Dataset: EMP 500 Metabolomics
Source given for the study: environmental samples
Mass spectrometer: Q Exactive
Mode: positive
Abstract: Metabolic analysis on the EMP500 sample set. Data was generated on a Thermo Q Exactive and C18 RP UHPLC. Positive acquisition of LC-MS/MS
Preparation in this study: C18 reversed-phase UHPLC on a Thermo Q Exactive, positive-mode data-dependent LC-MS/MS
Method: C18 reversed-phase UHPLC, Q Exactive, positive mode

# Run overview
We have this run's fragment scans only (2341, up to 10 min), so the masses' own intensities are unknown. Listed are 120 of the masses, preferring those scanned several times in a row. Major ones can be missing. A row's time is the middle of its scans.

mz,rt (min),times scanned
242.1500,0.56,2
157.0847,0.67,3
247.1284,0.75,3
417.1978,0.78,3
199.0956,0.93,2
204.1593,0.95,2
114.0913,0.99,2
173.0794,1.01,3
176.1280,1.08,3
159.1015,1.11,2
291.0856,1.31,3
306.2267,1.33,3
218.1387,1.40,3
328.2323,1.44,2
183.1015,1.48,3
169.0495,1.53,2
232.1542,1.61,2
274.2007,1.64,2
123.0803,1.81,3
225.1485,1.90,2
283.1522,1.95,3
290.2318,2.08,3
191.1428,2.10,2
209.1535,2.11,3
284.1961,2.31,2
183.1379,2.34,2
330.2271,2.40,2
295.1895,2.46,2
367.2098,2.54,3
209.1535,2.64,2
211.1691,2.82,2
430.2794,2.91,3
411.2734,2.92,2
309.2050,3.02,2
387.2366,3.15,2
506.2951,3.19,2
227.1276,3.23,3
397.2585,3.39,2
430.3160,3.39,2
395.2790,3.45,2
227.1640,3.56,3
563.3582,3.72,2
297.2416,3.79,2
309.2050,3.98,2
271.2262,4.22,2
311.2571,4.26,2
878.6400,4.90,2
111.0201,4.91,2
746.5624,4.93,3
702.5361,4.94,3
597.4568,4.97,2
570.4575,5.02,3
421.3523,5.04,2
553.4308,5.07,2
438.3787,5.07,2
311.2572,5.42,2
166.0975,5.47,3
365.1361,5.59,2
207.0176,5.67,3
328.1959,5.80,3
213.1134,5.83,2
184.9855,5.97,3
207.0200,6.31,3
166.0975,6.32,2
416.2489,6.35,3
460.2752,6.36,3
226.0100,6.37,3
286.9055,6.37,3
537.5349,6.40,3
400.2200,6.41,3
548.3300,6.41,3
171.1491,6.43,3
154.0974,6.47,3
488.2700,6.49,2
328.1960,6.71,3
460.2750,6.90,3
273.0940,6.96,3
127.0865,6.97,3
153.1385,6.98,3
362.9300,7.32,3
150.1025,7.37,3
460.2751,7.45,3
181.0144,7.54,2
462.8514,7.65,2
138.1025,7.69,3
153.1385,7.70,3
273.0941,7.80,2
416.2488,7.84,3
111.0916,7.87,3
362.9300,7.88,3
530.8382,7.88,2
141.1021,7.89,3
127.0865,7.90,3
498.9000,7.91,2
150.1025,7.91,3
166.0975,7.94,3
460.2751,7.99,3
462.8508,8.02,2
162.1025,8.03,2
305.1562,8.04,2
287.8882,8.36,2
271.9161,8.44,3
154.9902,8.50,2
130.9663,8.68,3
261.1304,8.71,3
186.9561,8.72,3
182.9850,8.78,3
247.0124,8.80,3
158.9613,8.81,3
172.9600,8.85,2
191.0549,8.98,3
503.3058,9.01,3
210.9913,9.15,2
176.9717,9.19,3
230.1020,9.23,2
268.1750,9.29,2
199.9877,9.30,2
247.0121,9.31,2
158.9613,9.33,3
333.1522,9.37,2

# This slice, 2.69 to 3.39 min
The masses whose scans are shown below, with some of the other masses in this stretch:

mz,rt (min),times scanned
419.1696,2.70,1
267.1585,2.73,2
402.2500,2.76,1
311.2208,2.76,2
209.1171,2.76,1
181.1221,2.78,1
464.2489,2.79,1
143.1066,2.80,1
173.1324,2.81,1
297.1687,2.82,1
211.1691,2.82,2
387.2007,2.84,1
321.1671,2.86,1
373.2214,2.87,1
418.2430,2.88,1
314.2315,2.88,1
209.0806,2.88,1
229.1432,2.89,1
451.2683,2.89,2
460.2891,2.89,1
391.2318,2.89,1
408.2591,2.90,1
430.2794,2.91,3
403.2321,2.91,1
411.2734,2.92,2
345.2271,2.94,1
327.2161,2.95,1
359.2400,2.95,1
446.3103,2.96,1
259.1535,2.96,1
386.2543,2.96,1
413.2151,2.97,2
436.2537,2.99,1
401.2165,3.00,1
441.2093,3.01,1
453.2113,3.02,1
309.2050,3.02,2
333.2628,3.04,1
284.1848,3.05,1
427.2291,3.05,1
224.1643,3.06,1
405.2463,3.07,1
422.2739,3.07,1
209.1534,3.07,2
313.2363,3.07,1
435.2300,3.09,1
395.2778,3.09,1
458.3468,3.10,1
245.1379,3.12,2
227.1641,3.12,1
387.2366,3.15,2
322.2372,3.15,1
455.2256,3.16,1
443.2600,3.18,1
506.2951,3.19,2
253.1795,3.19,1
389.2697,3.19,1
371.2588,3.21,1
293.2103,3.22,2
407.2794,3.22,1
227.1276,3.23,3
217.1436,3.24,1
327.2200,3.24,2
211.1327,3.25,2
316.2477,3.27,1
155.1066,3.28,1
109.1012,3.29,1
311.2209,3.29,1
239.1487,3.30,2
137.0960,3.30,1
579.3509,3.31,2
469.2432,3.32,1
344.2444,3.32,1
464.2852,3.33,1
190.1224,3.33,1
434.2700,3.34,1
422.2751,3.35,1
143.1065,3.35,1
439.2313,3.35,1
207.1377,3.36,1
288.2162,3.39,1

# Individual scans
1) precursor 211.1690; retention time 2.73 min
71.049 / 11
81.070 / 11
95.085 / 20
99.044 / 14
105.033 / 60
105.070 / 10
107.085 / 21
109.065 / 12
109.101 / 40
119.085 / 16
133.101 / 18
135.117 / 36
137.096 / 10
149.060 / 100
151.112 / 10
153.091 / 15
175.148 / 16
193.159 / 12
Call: Likely formula C13H22O2 ([M+H]+, ion C13H23O2+). Confidence 0.97.

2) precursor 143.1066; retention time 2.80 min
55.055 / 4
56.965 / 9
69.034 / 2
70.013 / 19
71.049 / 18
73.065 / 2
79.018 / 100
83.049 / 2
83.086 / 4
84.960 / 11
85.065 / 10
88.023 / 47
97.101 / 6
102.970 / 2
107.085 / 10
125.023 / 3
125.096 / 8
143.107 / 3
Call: Likely formula C8H14O2 ([M+H]+, ion C8H15O2+). Much of the strong signal is not assigned to this ion.

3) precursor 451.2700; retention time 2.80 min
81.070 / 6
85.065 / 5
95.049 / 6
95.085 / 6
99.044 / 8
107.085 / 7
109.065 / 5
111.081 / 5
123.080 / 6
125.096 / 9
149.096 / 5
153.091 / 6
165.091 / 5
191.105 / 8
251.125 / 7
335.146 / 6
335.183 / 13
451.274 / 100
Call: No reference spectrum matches. Formula: undetermined. By mass alone: 107.085 C8H11+, 99.044 C5H7O2+, 95.085 C7H11+, 85.065 C5H9O+, 81.070 C6H9+.

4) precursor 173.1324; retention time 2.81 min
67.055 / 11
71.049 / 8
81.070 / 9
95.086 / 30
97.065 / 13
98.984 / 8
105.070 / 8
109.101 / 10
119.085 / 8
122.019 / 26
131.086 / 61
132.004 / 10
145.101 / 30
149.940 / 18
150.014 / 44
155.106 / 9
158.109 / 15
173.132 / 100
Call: Best ion formula, uncertain: C13H17+. Confidence 0.87.

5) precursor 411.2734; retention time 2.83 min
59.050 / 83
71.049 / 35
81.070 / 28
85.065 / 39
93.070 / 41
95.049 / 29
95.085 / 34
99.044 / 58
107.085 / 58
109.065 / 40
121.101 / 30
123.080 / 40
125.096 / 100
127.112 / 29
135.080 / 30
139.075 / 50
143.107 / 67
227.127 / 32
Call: Likely formula C23H38O6 ([M+H]+, ion C23H39O6+). Confidence 0.88.

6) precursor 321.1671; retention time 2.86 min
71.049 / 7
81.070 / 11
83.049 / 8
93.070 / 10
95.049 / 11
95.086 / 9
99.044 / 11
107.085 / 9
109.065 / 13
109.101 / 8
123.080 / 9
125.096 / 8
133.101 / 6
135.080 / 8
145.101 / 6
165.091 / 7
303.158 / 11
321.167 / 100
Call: The ion is C16H26NaO5+. Another ion of the same compound would help confirm this. Confidence 0.94.

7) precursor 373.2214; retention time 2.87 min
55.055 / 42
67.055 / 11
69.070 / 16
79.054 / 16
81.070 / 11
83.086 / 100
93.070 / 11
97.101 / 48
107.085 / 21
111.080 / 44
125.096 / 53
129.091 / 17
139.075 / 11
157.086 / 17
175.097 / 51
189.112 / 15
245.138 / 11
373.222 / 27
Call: Best ion formula, uncertain: C19H33O7+. Confidence 0.88.

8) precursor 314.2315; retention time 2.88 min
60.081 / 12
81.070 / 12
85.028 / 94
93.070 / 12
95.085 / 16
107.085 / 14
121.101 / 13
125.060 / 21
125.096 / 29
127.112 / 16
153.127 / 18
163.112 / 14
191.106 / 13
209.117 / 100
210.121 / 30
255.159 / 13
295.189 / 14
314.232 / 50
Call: Level 3: CAR 10:1 | C17H31NO4 | [M+H]+. Double-bond position and branching are not determined.

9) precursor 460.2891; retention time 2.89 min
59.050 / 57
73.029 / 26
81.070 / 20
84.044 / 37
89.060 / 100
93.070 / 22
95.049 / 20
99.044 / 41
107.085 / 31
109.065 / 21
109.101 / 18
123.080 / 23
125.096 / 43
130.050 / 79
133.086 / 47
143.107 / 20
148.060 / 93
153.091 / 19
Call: Likely formula C23H41NO8 ([M+H]+, ion C23H42NO8+). Confidence 0.93.

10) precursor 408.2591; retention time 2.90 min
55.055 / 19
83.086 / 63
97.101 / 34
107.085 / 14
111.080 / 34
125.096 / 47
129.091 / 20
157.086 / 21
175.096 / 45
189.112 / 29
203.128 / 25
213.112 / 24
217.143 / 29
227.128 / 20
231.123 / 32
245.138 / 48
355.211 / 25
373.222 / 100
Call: Likely formula C19H34O8 ([M+NH4]+, ion C19H38NO8+). Confidence 0.99.

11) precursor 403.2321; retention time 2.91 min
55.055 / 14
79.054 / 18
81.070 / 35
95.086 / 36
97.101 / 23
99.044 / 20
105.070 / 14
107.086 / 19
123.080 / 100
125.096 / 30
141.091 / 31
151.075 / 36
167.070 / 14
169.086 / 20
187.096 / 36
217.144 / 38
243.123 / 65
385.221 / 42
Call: Level 4: C20H34O8 | [M+H]+.

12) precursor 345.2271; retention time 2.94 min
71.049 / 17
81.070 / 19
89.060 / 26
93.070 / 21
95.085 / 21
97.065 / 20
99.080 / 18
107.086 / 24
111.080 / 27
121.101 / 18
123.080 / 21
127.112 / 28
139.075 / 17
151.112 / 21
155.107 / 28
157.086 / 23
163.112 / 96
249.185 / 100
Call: Likely formula C18H32O6 ([M+H]+, ion C18H33O6+). Confidence 0.84.
Candidates for C18H32O6 [M+H]+, with the chance of each:
- 6% delta10-13-PhytoF, CCC1OC(C(O)C=CC(O)CCCCCCCC(=O)O)CC1O
- 4% delta14-9-PhytoF, CCC(O)C=CC(O)C1CC(O)C(CCCCCCCC(=O)O)O1
- 90% none of these

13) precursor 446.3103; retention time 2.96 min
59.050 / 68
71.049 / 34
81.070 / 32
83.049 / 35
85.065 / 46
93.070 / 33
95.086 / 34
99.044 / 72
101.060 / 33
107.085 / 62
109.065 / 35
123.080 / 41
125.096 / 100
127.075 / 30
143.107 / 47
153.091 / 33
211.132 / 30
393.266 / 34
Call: Likely formula C23H40O7 ([M+NH4]+, ion C23H44NO7+). Confidence 0.92.

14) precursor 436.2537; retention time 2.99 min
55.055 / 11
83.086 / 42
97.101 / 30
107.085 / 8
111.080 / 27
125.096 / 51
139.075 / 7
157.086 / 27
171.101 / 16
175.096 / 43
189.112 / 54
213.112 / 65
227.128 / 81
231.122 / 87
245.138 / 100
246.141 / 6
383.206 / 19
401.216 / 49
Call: Best ion formula, uncertain: C20H38NO9+.

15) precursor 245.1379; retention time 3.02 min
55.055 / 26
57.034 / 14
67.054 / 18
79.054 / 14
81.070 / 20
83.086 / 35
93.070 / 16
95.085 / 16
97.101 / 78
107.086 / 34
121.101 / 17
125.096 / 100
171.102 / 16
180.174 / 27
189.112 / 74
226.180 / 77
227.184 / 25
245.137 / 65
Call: Best ion formula, uncertain: C12H21O5+. Confidence 0.67.

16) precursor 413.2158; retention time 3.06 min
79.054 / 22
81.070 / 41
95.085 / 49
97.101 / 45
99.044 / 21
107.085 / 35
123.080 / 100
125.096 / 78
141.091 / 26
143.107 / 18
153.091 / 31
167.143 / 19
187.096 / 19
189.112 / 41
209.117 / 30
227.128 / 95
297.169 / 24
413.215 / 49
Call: Comes out with scan 10, and together they fit one molecule, C19H34O8, as [M+NH4]+ there and [M+Na]+ here. So this ion is probably C19H34NaO8+.

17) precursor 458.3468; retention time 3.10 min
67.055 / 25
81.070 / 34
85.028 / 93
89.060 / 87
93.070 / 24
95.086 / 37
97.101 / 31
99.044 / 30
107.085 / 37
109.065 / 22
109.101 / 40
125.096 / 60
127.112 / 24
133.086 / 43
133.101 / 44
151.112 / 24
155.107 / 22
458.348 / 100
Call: Lipid: CAR 18:1;O2 (C25H47NO6, [M+H]+). The places of the oxygens and of any double bond are not determined.

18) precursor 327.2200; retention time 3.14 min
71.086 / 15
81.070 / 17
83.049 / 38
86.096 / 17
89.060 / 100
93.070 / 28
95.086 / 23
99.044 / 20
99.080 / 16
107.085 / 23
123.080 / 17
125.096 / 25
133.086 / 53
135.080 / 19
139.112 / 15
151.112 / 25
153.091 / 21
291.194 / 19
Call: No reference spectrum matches. Formula: undetermined. By mass alone: 107.085 C8H11+, 95.086 C7H11+, 93.070 C7H9+, 89.060 C4H9O2+, 83.049 C5H7O+.

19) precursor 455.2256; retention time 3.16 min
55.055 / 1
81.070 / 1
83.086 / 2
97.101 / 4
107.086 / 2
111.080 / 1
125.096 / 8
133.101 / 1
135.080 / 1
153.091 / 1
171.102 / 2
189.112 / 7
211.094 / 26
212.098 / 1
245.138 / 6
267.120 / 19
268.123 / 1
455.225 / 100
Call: Best ion formula, uncertain: C21H36NaO9+.

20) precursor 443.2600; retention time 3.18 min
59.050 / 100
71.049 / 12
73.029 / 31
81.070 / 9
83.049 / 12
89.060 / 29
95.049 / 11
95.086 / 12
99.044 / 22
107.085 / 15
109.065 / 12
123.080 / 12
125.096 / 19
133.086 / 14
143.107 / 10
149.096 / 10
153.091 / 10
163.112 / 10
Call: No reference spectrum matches. Formula: undetermined. By mass alone: 125.096 C8H13O+, 99.044 C5H7O2+, 89.060 C4H9O2+, 73.029 C3H5O2+, 59.050 C3H7O+.

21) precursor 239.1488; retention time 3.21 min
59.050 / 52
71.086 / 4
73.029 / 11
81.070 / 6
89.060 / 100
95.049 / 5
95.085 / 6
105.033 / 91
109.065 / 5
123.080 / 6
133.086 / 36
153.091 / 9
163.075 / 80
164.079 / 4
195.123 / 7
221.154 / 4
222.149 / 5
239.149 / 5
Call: [M+H]+ of C10H22O6; best candidate, uncertain: pentaethylene glycol, OCCOCCOCCOCCOCCO. Confidence 0.63. Class: Organooxygen compounds.
Candidates for C10H22O6 [M+H]+, with the chance of each:
- 63% pentaethylene glycol, OCCOCCOCCOCCOCCO
- 37% none of these

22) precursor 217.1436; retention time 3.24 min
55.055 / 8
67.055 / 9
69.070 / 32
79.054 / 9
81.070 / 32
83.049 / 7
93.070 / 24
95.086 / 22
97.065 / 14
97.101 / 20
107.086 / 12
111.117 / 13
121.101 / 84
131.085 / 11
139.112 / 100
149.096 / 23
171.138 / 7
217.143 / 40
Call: [M+H]+, C11H20O4, COC(=O)CCCCCCCCC(=O)O, 10-Methoxy-10-oxodecanoic acid [level 2] Lipid shorthand: FA 10:1;O2 methyl ester. Compound class: Organic acids and derivatives / Hydroxy acids and derivatives.

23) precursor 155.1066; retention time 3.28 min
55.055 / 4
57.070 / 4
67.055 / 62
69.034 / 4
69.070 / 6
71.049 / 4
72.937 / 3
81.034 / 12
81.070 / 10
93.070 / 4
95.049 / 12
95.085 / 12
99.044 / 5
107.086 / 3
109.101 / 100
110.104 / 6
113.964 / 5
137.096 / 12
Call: The ion is C9H15O2+. Confidence 1.00.

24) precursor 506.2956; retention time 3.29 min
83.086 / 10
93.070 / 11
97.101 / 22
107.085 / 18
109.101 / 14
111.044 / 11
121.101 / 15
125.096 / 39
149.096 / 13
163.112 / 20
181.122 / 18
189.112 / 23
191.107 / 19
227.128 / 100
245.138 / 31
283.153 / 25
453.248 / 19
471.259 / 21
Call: Likely formula C24H40O10 ([M+NH4]+, ion C24H44NO10+). Confidence 0.87.

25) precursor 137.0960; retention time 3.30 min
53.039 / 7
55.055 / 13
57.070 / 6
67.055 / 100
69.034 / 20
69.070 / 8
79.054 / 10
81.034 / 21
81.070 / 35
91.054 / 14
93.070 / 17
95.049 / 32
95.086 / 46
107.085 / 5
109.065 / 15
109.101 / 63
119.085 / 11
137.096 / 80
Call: The ion is C9H13O+. Confidence 1.00.

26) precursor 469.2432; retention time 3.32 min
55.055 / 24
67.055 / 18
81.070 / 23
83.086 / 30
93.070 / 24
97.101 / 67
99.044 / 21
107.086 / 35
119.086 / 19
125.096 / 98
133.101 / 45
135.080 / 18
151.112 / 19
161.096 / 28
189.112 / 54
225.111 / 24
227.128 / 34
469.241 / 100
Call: Likely formula C22H38O9 ([M+Na]+, ion C22H38NaO9+). A better scan would help confirm this. Confidence 0.89.

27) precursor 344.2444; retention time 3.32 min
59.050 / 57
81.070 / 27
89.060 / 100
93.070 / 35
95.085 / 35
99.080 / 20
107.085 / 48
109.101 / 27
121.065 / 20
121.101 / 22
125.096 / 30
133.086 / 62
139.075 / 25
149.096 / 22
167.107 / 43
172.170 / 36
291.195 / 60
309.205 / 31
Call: Best ion formula, uncertain: C18H34NO5+. Confidence 0.81.

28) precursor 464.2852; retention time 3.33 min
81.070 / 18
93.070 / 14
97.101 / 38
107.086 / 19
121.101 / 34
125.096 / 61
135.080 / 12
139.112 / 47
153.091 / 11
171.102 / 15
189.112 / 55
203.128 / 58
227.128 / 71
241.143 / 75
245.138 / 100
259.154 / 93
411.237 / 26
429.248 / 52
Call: Best ion formula, uncertain: C22H42NO9+.

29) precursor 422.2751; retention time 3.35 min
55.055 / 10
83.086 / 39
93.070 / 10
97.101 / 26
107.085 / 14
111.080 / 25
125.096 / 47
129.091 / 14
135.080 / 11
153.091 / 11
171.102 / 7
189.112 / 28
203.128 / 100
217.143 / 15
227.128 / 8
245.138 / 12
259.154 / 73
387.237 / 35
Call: [2M+NH4]+ of C10H18O4; a weak lead is Sebacic acid, O=C(O)CCCCCCCCC(=O)O or something close to it. Another ion of the same compound would help confirm this. Confidence 0.58.

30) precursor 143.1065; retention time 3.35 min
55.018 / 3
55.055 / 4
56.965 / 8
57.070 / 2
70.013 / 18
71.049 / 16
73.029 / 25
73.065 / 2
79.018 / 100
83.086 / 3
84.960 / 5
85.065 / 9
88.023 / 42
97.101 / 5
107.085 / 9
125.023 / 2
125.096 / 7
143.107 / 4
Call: Likely formula C8H14O2 ([M+H]+, ion C8H15O2+). Much of the strong signal is not assigned to this ion.

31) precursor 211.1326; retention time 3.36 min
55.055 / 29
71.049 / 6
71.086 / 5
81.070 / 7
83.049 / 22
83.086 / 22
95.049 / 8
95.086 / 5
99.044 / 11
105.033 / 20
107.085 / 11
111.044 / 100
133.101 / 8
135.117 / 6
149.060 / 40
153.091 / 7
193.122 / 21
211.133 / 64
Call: The ion is C12H19O3+. Confidence 1.00.

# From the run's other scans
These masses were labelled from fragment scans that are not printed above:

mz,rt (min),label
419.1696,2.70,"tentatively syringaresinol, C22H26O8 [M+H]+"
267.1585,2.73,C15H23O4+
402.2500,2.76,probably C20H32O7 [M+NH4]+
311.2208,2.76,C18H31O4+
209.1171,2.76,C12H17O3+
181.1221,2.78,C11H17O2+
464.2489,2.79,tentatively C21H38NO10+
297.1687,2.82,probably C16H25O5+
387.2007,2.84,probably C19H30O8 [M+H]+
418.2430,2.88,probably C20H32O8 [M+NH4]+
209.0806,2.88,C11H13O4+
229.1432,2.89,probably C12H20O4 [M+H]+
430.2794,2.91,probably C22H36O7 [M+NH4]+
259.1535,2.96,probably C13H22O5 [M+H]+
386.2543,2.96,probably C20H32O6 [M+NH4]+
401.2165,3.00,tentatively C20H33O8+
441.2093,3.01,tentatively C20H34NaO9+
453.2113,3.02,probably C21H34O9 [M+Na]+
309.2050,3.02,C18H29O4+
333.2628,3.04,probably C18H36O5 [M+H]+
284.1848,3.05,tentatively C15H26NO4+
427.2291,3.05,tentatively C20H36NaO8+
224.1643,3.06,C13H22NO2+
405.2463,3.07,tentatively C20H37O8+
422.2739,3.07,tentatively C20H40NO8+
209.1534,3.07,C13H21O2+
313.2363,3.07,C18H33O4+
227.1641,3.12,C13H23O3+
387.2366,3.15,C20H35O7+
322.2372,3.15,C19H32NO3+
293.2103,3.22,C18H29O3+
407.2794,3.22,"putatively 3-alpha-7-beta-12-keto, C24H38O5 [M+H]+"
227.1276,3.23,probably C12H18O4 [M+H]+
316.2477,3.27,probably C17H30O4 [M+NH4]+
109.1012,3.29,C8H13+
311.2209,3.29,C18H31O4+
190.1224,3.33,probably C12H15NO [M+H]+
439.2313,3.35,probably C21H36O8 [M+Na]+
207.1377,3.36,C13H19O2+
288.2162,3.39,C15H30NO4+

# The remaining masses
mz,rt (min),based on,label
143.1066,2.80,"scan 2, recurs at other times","probably C8H14O2 [M+H]+ (the spectrum may be mixed) (perhaps background, or a peak's tail)"
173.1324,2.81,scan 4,tentatively C13H17+
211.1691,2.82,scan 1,probably C13H22O2 [M+H]+
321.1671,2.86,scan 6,probably C16H26NaO5+
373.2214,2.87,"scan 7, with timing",probably [M+H-H2O]+ of the molecule that gives 408.2591 (C19H34O8)
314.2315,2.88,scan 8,"CAR 10:1, C17H31NO4 [M+H]+"
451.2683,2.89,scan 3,unassigned
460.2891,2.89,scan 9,probably C23H41NO8 [M+H]+
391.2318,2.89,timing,probably [M+H]+ of the molecule that gives 408.2591 (C19H34O8)
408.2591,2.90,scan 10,probably C19H34O8 [M+NH4]+
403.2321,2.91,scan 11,probably C20H34O8 [M+H]+
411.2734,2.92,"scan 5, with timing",probably [M+H-H2O]+ of the molecule that gives 446.3103 (C23H40O7)
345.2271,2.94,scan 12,probably C18H32O6 [M+H]+
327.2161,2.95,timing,probably [M+H-H2O]+ of the molecule that gives 345.2271 (C18H32O6)
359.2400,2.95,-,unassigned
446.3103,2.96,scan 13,probably C23H40O7 [M+NH4]+
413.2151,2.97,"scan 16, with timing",probably [M+Na]+ of the molecule that gives 408.2591 (C19H34O8)
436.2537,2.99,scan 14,tentatively C20H38NO9+
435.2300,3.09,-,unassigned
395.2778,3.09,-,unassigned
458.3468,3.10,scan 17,"CAR 18:1;O2, C25H47NO6 [M+H]+"
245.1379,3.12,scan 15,tentatively C12H21O5+
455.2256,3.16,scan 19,tentatively C21H36NaO9+
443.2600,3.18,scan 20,unassigned
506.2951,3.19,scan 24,probably C24H40O10 [M+NH4]+
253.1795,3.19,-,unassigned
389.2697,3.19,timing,probably [M+H-H2O]+ of the molecule that gives 407.2794 (putatively 3-alpha-7-beta-12-keto)
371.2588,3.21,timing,probably [M+H-2H2O]+ of the molecule that gives 407.2794 (putatively 3-alpha-7-beta-12-keto)
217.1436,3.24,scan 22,"putatively 10-Methoxy-10-oxodecanoic acid, C11H20O4 [M+H]+, usually a lab contaminant"
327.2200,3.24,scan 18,unassigned
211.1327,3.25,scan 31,C12H19O3+
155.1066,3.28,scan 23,C9H15O2+
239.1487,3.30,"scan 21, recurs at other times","tentatively pentaethylene glycol, C10H22O6 [M+H]+, usually a lab contaminant (perhaps background, or a peak's tail)"
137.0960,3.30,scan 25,C9H13O+
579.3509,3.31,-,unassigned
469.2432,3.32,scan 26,probably C22H38O9 [M+Na]+
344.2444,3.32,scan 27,tentatively C18H34NO5+
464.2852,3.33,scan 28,tentatively C22H42NO9+
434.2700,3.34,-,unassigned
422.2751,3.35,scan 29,"tentatively Sebacic acid or an isomer, C10H18O4 [2M+NH4]+"
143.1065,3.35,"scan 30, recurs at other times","probably C8H14O2 [M+H]+ (the spectrum may be mixed) (perhaps background, or a peak's tail)"

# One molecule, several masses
- At 2.90 min, 4 masses probably come from one molecule, C19H34O8: 408.2591 [M+NH4]+, 391.2318 [M+H]+, 413.2151 [M+Na]+ and 373.2214 [M+H-H2O]+.
- At 2.94 min, 2 masses probably come from one molecule, C18H32O6: 345.2271 [M+H]+ and 327.2161 [M+H-H2O]+.
- At 2.96 min, 2 masses probably come from one molecule, C23H40O7: 446.3103 [M+NH4]+ and 411.2734 [M+H-H2O]+.
- At 3.22 min, 3 masses probably come from one molecule, putatively 3-alpha-7-beta-12-keto (C24H38O5): 407.2794 [M+H]+, 389.2697 [M+H-H2O]+ and 371.2588 [M+H-2H2O]+.